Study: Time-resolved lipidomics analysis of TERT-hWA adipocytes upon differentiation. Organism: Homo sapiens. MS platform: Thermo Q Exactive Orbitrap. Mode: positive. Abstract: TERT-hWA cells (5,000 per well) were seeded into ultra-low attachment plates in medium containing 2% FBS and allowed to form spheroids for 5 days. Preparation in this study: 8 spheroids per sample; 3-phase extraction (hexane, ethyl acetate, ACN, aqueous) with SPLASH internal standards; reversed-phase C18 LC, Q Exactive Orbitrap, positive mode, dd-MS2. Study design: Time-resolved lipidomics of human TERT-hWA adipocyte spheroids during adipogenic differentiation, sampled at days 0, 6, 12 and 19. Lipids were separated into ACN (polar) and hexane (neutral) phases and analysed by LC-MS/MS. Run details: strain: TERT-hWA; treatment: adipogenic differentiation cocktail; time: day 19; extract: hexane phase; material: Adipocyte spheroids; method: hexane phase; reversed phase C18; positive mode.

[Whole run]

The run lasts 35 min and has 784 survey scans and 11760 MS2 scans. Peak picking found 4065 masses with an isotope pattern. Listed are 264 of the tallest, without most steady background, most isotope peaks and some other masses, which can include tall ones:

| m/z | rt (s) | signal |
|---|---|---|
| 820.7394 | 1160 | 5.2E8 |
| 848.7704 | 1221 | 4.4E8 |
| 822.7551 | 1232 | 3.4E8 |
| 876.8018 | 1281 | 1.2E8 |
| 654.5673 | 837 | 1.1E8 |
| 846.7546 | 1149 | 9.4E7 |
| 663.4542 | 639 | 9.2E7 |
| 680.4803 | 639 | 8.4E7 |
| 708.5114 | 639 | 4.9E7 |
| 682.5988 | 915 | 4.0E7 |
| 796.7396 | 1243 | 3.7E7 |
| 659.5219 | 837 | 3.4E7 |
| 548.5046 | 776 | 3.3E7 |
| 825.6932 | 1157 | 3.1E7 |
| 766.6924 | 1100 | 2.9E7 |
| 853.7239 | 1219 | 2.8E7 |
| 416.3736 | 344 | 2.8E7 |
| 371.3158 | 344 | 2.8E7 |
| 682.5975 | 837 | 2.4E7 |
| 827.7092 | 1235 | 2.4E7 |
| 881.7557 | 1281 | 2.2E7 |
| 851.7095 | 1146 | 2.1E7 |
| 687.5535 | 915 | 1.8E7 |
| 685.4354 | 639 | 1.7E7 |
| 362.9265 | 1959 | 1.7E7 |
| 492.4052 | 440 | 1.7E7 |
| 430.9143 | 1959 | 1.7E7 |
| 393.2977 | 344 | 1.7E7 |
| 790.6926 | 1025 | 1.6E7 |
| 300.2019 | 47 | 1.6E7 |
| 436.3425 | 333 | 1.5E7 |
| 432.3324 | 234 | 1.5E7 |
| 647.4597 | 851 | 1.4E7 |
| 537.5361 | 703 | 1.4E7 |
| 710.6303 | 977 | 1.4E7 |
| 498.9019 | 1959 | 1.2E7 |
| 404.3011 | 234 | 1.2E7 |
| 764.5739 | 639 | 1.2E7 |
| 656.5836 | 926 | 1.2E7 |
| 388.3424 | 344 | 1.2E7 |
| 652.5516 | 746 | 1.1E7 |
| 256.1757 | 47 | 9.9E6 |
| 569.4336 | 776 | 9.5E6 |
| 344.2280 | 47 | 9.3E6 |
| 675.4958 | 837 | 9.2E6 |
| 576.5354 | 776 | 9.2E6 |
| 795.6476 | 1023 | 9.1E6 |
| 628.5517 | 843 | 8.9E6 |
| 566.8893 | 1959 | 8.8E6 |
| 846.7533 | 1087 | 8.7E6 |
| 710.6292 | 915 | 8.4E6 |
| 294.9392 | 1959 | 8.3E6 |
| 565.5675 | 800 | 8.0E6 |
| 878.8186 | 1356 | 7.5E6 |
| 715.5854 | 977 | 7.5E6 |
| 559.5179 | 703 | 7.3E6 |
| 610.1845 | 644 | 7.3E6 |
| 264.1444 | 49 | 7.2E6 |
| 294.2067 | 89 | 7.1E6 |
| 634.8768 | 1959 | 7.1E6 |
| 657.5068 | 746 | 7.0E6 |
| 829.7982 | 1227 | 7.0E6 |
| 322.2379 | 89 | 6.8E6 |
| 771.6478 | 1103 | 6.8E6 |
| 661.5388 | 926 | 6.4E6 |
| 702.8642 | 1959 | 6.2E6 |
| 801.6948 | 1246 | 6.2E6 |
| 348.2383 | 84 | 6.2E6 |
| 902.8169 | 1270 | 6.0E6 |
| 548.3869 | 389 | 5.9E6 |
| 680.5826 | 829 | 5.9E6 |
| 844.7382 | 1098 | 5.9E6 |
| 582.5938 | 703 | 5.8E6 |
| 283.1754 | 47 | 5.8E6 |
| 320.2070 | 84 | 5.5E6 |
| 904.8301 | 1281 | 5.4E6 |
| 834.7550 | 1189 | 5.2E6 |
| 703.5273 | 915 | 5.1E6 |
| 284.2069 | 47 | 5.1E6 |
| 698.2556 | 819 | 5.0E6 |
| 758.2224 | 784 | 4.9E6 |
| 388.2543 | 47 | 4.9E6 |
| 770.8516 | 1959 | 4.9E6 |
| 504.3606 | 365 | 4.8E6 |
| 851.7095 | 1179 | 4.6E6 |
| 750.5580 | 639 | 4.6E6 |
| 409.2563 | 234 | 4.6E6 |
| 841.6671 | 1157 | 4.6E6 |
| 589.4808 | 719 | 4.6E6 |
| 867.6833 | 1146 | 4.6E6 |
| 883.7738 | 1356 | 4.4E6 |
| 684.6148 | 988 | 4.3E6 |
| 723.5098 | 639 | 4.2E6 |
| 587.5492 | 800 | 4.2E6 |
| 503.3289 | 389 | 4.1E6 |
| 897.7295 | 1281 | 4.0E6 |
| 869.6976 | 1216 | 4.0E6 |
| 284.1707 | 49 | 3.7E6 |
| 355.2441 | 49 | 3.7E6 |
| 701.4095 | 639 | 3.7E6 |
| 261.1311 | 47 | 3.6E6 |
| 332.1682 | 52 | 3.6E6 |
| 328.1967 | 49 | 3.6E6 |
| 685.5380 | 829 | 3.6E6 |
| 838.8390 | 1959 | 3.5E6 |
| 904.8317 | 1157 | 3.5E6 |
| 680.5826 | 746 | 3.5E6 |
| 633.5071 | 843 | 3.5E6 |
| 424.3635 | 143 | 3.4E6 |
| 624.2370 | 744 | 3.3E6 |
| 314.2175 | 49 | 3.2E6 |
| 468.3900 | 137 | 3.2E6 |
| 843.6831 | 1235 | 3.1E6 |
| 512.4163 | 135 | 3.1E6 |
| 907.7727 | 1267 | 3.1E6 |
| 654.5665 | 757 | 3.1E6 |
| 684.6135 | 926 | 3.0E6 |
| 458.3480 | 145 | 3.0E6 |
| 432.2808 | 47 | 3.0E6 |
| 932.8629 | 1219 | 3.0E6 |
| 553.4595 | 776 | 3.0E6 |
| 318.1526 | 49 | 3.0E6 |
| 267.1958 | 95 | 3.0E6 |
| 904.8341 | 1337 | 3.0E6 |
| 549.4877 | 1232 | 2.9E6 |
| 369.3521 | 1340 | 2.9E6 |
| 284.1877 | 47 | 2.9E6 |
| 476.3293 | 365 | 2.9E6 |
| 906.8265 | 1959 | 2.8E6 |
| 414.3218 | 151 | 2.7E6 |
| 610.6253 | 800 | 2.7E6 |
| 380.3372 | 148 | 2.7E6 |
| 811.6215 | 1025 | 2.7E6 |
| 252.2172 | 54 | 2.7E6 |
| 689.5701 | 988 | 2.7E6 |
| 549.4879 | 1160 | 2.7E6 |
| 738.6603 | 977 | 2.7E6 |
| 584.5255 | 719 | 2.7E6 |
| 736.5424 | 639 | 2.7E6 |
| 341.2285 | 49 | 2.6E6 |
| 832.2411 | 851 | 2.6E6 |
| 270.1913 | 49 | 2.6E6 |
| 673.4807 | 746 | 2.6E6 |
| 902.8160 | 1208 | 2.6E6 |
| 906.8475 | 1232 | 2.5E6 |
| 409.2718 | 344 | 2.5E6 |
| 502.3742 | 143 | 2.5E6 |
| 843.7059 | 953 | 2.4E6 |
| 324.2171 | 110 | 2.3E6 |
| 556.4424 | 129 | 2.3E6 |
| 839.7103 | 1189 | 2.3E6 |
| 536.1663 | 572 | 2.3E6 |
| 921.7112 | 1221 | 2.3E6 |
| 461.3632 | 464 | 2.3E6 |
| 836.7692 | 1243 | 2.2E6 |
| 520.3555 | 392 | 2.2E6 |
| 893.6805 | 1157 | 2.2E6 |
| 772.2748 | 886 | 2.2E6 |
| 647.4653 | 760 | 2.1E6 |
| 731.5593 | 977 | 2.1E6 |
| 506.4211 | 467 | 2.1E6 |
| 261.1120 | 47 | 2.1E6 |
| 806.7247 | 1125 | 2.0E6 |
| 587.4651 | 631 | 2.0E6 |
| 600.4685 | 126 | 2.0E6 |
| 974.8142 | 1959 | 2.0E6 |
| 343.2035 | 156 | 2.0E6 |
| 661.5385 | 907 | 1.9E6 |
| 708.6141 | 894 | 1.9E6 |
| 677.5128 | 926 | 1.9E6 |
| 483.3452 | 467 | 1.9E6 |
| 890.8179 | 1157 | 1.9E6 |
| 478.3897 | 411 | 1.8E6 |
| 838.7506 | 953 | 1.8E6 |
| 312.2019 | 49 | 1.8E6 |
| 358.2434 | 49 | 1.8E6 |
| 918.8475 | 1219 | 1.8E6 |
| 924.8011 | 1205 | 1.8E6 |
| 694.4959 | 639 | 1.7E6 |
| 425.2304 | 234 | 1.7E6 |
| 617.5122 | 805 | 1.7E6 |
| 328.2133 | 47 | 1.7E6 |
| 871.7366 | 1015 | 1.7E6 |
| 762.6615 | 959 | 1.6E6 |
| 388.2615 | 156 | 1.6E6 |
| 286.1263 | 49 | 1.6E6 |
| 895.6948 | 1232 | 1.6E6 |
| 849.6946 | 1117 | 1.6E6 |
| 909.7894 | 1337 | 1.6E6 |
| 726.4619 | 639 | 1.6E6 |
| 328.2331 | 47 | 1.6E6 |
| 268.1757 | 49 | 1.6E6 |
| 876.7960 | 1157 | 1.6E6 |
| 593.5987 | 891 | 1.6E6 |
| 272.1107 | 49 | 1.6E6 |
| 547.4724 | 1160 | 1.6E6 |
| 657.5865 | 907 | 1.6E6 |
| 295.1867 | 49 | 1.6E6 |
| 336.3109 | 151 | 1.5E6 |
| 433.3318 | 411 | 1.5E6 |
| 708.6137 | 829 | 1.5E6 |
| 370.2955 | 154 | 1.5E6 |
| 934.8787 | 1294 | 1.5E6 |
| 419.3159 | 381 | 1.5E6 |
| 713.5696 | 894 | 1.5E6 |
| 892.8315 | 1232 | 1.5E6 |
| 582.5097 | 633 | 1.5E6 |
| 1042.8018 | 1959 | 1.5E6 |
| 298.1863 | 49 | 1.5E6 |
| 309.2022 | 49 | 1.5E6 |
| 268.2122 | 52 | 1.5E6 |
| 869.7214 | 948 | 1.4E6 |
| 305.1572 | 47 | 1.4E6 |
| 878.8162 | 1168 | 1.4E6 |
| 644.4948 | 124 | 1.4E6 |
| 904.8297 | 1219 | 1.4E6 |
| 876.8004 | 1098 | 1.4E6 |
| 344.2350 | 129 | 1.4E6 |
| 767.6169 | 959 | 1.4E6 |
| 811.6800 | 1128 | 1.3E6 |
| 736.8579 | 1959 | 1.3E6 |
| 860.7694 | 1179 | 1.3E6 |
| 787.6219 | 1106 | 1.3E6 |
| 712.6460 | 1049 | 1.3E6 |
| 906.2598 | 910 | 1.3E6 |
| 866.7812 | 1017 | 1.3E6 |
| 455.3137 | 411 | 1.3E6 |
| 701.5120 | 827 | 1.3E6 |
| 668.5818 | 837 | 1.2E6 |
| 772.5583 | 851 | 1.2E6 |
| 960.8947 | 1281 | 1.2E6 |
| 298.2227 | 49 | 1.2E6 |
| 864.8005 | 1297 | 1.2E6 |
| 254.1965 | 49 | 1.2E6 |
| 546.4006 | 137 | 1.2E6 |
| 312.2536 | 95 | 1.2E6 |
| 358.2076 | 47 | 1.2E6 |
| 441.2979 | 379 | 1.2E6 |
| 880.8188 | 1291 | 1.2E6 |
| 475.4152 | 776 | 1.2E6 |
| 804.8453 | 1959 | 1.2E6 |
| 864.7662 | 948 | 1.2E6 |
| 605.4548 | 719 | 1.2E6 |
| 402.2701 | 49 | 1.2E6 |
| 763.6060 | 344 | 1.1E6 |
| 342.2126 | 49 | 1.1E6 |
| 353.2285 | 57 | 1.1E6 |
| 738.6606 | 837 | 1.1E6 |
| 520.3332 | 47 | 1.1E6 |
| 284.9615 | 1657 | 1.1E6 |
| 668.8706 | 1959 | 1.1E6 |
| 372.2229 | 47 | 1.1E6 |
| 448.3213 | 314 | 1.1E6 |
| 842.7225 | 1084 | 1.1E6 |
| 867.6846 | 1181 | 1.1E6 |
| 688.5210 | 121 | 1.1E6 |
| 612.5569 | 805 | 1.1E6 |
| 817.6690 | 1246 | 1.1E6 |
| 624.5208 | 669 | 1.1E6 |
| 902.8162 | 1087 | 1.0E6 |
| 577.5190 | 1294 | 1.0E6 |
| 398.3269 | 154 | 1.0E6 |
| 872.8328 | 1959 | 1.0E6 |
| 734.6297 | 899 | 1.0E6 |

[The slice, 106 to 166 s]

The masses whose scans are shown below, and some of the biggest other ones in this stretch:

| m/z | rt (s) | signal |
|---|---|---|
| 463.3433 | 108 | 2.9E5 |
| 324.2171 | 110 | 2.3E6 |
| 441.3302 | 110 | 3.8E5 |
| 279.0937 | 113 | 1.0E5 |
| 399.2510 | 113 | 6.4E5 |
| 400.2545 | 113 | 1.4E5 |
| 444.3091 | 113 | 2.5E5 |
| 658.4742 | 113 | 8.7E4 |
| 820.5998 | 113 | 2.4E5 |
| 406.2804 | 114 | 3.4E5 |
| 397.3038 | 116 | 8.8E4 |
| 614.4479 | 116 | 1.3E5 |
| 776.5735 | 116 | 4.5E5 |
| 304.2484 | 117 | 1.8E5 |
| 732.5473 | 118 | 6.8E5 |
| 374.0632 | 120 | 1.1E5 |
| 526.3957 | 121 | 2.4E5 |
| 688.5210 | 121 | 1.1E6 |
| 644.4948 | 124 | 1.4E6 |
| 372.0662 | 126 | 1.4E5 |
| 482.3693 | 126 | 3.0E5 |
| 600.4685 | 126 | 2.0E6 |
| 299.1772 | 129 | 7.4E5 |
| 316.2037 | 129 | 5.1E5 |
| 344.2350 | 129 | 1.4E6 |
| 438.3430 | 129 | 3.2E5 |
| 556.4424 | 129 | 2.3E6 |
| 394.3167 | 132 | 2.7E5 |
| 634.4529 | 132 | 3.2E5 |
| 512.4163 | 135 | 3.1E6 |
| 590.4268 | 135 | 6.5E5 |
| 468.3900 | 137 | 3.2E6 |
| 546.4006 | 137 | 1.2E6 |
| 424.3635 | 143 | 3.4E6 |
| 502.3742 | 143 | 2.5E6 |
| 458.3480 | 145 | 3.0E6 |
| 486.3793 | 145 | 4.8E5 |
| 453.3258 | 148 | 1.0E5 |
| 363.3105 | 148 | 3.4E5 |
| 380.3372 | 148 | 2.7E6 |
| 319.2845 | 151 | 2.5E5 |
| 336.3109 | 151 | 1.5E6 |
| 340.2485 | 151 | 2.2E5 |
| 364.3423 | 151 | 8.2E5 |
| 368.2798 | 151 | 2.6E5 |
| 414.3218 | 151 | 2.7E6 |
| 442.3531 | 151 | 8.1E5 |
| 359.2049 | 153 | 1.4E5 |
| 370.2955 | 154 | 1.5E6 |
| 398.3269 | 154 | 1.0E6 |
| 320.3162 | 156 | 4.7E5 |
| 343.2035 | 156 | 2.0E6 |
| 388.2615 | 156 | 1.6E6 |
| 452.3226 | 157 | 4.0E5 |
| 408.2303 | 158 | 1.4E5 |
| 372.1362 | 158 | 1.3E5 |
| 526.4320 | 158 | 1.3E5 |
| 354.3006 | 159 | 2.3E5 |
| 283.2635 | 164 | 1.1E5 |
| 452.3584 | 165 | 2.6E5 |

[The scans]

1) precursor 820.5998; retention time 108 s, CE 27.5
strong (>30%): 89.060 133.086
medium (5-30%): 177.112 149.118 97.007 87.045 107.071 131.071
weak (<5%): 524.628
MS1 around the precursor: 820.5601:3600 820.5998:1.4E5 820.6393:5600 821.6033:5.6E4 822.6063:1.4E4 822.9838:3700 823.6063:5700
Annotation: Tentative composition C40H86NO15+. Estimated probability 0.67.
Ranked candidates for C40H82O15 [M+NH4]+:
- CCCCCCCCCCCCOCCOCCOCCOCCOCCOCCOCCOCCOCCOCCOCCOCCOCCOCCO 0.50
- other 0.50

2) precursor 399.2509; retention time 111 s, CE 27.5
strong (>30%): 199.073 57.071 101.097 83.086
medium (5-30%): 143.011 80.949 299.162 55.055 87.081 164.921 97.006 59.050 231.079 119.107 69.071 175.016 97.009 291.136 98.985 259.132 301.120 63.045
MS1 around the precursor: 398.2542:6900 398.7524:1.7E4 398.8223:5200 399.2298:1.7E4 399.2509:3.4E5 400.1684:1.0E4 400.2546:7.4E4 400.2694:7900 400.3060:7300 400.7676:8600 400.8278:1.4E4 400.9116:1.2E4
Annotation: Fragments: 299.162 C12H28O6P+, 199.073 C6H16O5P+, 143.011 C2H8O5P+, 101.097 C6H13O+, 83.086 C6H11+, 57.071 C4H9+. Likely Tri(butoxyethyl)phosphate, CCCCOCCOP(=O)(OCCOCCCC)OCCOCCCC (C18H39O7P, [M+H]+). Estimated probability 0.82. Likely class: Organic phosphoric acids and derivatives.
Ranked candidates for C18H39O7P [M+H]+:
- Tri(butoxyethyl)phosphate, CCCCOCCOP(=O)(OCCOCCCC)OCCOCCCC 0.82
- other 0.18

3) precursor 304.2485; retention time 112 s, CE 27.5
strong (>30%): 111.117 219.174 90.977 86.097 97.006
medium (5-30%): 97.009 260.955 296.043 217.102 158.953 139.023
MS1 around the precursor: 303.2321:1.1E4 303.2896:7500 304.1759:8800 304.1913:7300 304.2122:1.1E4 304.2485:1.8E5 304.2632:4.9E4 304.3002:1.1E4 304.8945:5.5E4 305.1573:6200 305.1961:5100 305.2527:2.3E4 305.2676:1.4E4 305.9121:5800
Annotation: Tentative composition C16H34NO4+. A better scan would help confirm this. Estimated probability 0.85.

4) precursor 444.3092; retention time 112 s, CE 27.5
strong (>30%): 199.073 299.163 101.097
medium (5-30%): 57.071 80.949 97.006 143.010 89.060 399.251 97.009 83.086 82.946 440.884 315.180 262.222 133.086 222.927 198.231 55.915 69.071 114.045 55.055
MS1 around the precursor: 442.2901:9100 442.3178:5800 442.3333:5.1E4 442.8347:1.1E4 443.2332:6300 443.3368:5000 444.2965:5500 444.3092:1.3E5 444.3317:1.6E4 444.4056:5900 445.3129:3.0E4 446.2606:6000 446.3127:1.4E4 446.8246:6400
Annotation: Likely formula C20H43O7P ([M+NH4]+, ion C20H47NO7P+). A better scan would help confirm this. Estimated probability 0.82.

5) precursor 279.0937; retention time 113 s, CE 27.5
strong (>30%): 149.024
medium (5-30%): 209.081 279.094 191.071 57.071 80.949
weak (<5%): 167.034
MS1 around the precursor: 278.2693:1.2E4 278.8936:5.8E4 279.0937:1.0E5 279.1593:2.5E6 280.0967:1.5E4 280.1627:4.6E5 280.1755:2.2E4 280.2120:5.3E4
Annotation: Tentative composition C18H16OP+. This spectrum alone may not be enough to confirm it. Some main peaks are unassigned, so the spectrum may be mixed. The spectrum may be mixed.

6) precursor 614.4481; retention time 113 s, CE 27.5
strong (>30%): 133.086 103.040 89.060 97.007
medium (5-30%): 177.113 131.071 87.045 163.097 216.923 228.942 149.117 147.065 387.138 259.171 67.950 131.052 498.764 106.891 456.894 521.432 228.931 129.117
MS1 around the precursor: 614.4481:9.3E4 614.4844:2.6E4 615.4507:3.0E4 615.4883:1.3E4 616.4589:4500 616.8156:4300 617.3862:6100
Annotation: Likely formula C30H60O11 ([M+NH4]+, ion C30H64NO11+). Estimated probability 0.86. Likely class: Carboxylic acids and derivatives.
Ranked candidates for C30H60O11 [M+NH4]+:
- CCCCCCCCCCCCOCCOCCOCCOCCOCCOCCOCCOCCOCC(=O)O 0.24
- CCCCCCCCOCCOCCOCCOCCOCCOCCOCCOCCOCC(=O)OC(C)(C)C 0.19
- other 0.57

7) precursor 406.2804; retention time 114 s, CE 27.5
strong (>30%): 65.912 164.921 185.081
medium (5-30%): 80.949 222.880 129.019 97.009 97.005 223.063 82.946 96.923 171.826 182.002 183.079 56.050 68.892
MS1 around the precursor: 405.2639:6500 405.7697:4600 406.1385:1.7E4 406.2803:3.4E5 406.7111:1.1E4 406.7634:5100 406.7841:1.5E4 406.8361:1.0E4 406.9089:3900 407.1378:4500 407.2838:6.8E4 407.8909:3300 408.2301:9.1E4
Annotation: The ion is C20H40NO7+. A better scan would help confirm this. Some main peaks are unassigned, so the spectrum may be mixed.

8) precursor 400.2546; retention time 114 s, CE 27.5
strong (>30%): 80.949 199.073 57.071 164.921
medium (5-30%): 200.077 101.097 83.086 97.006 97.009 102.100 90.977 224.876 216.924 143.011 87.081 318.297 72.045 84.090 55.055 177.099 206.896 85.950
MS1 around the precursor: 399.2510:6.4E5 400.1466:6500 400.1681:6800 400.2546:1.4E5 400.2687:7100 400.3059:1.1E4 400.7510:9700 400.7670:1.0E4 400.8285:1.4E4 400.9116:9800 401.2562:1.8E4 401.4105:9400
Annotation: The ion is C18H40O7P+. The selected precursor is its M+1 isotope peak.

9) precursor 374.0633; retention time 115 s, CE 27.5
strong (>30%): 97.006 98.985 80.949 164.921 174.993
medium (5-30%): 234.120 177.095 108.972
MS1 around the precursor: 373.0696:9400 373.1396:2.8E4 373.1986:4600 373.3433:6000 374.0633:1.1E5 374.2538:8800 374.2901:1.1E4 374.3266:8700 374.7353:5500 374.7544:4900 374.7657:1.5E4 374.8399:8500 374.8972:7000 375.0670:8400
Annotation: Reads as inorganic or metal-containing ion. A better scan would help confirm this. Estimated probability 0.78.

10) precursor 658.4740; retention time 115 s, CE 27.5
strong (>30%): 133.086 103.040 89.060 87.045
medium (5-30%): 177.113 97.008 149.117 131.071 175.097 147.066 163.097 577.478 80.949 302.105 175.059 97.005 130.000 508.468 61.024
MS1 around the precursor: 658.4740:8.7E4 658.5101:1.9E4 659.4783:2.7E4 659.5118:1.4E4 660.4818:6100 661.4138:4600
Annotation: Likely formula C32H64O12 ([M+NH4]+, ion C32H68NO12+). Estimated probability 0.96.
Ranked candidates for C32H64O12 [M+NH4]+:
- CCCCCCCCCCCCOCCOCCOCCOCCOCCOCCOCCOCCOCCOCC(=O)O 0.08
- CCCCCCCCOCCOCCOCCOCCOCCOCCOCCOCCOCCOCC(=O)OC(C)(C)C 0.07
- other 0.85

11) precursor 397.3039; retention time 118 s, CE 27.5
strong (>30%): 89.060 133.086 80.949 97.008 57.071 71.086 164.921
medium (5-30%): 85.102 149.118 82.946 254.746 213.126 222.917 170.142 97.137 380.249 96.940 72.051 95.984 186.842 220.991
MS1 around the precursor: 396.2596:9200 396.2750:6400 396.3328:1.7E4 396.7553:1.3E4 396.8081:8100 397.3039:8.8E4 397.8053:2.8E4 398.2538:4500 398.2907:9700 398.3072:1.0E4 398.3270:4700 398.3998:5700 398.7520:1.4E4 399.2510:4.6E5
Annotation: By mass alone: 133.086 C6H13O3+, 89.060 C4H9O2+, 85.102 C6H13+, 71.086 C5H11+, 57.071 C4H9+.

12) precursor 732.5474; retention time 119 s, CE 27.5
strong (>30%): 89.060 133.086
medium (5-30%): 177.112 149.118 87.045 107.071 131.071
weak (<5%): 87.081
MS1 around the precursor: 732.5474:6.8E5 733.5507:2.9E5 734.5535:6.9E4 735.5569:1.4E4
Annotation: Peaks explained: 177.112 C8H17O4+, 149.118 C7H17O3+, 133.086 C6H13O3+, 89.060 C4H9O2+. [M+NH4]+ of C36H74O13; a weak lead is CCCCCCCCCCCCOCCOCCOCCOCCOCCOCCOCCOCCOCCOCCOCCOCCO or something close to it. Estimated probability 0.50. Likely class: Organooxygen compounds.

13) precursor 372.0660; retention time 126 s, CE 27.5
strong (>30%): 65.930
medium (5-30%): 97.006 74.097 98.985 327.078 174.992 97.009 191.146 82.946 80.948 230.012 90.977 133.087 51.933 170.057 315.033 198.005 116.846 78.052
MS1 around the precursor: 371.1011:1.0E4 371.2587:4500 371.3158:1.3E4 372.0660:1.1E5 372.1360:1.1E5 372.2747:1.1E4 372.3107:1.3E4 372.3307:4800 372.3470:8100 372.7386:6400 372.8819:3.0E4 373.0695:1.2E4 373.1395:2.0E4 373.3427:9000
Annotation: Reads as inorganic or metal-containing ion. A better scan would help confirm this. Estimated probability 0.78. The spectrum may be mixed.

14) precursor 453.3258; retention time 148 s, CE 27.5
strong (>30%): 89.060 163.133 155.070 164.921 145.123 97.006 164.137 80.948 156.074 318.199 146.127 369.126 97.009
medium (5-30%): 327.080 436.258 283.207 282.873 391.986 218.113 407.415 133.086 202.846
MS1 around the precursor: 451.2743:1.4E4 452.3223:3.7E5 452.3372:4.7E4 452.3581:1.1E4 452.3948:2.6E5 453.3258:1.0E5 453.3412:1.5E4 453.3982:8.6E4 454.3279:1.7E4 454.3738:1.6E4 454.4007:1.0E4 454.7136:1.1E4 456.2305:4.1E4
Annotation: The ion is C22H46NO8+. The selected precursor is its M+1 isotope peak.

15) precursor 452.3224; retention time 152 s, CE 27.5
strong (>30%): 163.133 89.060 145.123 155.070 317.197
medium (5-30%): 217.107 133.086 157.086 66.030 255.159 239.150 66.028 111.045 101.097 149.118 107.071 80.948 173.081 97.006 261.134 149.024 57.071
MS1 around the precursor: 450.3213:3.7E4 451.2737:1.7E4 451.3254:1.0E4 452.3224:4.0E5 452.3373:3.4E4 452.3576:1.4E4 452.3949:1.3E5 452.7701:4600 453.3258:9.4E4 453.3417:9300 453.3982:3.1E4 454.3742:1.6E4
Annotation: Likely Bis[2-(2-butoxyethoxy)ethyl] hexandioate, CCCCOCCOCCOC(=O)CCCCC(=O)OCCOCCOCCCC (C22H42O8, [M+NH4]+). Estimated probability 0.71.
Ranked candidates for C22H42O8 [M+NH4]+:
- Bis[2-(2-butoxyethoxy)ethyl] hexandioate, CCCCOCCOCCOC(=O)CCCCC(=O)OCCOCCOCCCC 0.71
- other 0.29

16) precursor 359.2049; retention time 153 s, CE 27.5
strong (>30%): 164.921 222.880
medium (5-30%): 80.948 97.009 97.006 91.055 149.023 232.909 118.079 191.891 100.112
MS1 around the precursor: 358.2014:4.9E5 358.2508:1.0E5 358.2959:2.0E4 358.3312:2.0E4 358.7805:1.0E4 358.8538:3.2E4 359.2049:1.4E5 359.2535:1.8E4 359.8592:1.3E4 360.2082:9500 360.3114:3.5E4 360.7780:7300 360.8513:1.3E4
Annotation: Tentative composition C21H28NO4+. The selected precursor is its M+1 isotope peak.

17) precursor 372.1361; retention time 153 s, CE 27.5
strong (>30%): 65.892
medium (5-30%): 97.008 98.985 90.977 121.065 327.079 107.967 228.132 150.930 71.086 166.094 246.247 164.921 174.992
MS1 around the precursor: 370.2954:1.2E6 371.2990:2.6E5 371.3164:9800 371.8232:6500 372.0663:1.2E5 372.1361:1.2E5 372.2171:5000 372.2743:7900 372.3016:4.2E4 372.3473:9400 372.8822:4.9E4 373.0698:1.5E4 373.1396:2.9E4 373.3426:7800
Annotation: By mass alone: 121.065 C8H9O+. The spectrum may be mixed.

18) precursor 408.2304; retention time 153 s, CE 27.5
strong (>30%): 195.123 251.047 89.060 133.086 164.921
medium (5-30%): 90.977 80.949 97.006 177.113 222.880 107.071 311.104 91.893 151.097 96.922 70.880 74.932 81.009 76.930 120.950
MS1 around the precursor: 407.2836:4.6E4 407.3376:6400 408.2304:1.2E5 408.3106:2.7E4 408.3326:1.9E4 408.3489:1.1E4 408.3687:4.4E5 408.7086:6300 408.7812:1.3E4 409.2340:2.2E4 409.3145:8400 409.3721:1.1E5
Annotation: By mass alone: 151.097 C6H15O4+, 133.086 C6H13O3+, 107.071 C4H11O3+, 89.060 C4H9O2+. The spectrum may be mixed.

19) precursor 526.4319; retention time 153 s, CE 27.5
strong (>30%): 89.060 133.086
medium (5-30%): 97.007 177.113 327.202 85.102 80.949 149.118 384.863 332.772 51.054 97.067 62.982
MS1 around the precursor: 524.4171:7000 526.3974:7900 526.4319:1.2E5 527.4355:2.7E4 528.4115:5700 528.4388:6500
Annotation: Likely formula C27H56O8 ([M+NH4]+, ion C27H60NO8+). Estimated probability 0.89. Likely class: Organooxygen compounds.
Ranked candidates for C27H56O8 [M+NH4]+:
- CCCCCCCCCCCCCOCCOCCOCCOCCOCCOCCOCCO 0.27
- CC(C)CCCCCCCCCCOCCOCCOCCOCCOCCOCCOCCO 0.07
- CCCCCCCCCCCC(C)OCCOCCOCCOCCOCCOCCOCCO (in silico) 0.04
- other 0.62

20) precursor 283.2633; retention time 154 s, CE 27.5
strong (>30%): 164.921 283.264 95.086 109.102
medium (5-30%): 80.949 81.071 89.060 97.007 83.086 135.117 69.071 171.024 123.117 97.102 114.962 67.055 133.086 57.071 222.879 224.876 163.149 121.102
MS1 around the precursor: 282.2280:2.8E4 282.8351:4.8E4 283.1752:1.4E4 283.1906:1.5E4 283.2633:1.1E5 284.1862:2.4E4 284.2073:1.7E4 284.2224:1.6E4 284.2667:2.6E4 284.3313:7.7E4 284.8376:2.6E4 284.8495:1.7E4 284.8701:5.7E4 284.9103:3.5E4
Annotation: Likely formula C18H34O2 ([M+H]+, ion C18H35O2+). Estimated probability 0.90. The spectrum may be mixed.

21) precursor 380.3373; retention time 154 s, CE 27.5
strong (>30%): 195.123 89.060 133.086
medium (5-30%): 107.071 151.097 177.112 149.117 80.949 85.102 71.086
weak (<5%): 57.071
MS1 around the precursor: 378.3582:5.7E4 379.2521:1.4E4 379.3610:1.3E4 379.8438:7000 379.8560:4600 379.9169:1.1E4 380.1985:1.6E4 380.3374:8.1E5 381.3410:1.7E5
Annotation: Peaks explained: 195.123 C8H19O5+, 107.071 C4H11O3+. [M+NH4]+ of C20H42O5; a weak lead is 3,6,9,12-Tetraoxatetracosan-1-ol, CCCCCCCCCCCCOCCOCCOCCOCCO or something close to it. Estimated probability 0.68. Likely class: Organooxygen compounds.

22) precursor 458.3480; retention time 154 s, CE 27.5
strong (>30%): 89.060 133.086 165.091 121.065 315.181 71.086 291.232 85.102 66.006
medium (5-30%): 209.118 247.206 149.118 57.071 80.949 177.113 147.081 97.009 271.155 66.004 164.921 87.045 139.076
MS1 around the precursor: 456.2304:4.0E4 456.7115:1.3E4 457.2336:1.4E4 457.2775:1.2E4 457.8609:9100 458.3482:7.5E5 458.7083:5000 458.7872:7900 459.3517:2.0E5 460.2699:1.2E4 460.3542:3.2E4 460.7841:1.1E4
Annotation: Likely formula C25H44O6 ([M+NH4]+, ion C25H48NO6+). Estimated probability 0.96. Likely class: Benzene and substituted derivatives.
Ranked candidates for C25H44O6 [M+NH4]+:
- CCCCCCC(C)(C)c1ccc(OCCOCCOCCOCCOCCO)cc1 0.28
- CCCCCCCCCc1ccc(OCCOCCOCCOCCOCCO)cc1 0.14
- other 0.58

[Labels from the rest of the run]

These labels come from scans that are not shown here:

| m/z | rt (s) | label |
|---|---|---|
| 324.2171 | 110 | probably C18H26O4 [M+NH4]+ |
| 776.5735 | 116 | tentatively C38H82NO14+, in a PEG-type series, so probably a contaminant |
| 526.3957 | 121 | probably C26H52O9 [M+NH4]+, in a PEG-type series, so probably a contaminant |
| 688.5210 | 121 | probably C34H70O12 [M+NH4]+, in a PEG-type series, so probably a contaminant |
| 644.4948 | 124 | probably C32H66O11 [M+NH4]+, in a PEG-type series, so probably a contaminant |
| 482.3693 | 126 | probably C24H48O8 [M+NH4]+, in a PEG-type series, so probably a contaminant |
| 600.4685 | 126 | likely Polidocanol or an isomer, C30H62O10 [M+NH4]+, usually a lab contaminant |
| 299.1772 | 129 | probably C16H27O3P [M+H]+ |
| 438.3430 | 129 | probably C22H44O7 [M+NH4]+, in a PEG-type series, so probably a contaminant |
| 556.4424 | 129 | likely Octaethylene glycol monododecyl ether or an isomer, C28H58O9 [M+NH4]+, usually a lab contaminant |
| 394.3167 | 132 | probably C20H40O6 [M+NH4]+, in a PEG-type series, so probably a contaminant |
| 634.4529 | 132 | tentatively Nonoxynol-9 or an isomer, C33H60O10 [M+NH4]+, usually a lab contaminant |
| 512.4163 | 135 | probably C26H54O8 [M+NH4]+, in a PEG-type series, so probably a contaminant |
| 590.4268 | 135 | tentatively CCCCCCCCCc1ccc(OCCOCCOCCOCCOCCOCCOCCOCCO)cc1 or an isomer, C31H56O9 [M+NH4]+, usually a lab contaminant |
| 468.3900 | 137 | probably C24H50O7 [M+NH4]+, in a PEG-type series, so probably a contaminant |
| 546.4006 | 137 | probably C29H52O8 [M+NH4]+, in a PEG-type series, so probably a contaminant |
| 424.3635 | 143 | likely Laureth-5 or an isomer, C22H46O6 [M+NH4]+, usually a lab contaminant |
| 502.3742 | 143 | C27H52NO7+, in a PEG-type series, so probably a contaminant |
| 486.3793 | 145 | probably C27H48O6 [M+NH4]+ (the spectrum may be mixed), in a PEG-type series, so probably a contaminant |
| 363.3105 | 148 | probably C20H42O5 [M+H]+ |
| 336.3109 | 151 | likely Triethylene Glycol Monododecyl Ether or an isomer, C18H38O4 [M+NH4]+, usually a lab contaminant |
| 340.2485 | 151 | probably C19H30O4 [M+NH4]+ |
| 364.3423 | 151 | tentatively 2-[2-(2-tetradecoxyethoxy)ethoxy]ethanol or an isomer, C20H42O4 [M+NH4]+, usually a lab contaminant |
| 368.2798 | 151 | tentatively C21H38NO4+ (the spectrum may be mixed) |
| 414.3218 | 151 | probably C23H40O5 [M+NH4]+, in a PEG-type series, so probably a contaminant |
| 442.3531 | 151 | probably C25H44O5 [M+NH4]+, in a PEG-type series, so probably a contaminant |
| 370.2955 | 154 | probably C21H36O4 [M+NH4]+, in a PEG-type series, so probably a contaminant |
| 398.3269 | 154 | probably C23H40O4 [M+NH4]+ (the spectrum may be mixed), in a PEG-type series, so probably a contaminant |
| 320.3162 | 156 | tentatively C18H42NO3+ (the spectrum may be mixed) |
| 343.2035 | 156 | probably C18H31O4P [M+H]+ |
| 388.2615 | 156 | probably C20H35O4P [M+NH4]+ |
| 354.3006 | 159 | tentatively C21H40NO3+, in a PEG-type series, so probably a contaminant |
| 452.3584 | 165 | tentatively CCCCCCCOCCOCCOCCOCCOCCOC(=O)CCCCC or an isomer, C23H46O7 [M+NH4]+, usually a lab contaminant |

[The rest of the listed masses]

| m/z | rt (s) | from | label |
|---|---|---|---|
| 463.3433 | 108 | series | probably an ethoxylated polymer, one of a series with steps of C2H4O |
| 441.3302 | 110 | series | probably an ethoxylated polymer, one of a series with steps of C2H4O |
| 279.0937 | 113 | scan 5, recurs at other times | tentatively C18H16OP+ (the spectrum may be mixed) (perhaps background, or a peak's tail) |
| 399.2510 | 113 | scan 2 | likely Tri(butoxyethyl)phosphate, C18H39O7P [M+H]+, usually a lab contaminant |
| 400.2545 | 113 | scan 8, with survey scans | probably an isotope peak of 399.2510 |
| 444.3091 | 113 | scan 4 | probably C20H43O7P [M+NH4]+ |
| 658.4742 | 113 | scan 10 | probably C32H64O12 [M+NH4]+, in a PEG-type series, so probably a contaminant |
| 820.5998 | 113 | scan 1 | tentatively C40H86NO15+, in a PEG-type series, so probably a contaminant |
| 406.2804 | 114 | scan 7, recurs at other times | probably C20H40NO7+ (the spectrum may be mixed) (perhaps background, or a peak's tail) |
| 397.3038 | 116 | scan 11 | unknown |
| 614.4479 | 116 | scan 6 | probably C30H60O11 [M+NH4]+, in a PEG-type series, so probably a contaminant |
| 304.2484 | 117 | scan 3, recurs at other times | tentatively C16H34NO4+ (perhaps background, or a peak's tail) |
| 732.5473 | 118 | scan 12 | tentatively CCCCCCCCCCCCOCCOCCOCCOCCOCCOCCOCCOCCOCCOCCOCCOCCO or an isomer, C36H74O13 [M+NH4]+, usually a lab contaminant |
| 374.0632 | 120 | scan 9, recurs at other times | probably an inorganic or metal-containing ion (perhaps background, or a peak's tail) |
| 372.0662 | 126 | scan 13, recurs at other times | probably an inorganic or metal-containing ion (perhaps background, or a peak's tail) |
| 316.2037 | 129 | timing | probably [M+NH4]+ of the molecule that gives 299.1772 (C16H27O3P) |
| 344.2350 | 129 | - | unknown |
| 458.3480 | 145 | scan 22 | probably C25H44O6 [M+NH4]+, in a PEG-type series, so probably a contaminant |
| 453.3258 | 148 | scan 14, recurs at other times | perhaps an isotope peak of C22H46NO8+ (perhaps background, or a peak's tail) |
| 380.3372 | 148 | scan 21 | tentatively 3,6,9,12-Tetraoxatetracosan-1-ol or an isomer, C20H42O5 [M+NH4]+, usually a lab contaminant |
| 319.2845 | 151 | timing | probably [M+H]+ of the molecule that gives 336.3109 (likely Triethylene Glycol Monododecyl Ether or an isomer), usually a lab contaminant |
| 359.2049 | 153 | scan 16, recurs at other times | perhaps an isotope peak of C21H28NO4+ (perhaps background, or a peak's tail) |
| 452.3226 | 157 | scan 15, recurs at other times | likely Bis[2-(2-butoxyethoxy)ethyl] hexandioate, C22H42O8 [M+NH4]+, usually a lab contaminant (perhaps background, or a peak's tail) |
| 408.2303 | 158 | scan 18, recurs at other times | unknown (perhaps background, or a peak's tail) |
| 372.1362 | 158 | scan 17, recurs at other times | unknown (perhaps background, or a peak's tail) |
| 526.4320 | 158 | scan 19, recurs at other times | probably C27H56O8 [M+NH4]+ (perhaps background, or a peak's tail) |
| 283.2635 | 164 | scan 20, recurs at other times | probably C18H34O2 [M+H]+ (the spectrum may be mixed) (perhaps background, or a peak's tail) |

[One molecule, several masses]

- At 129 s, 2 masses probably come from one molecule, C16H27O3P: 299.1772 [M+H]+ and 316.2037 [M+NH4]+.
- At 151 s, 2 masses probably come from one molecule, likely Triethylene Glycol Monododecyl Ether or an isomer (C18H38O4), usually a lab contaminant: 336.3109 [M+NH4]+ and 319.2845 [M+H]+.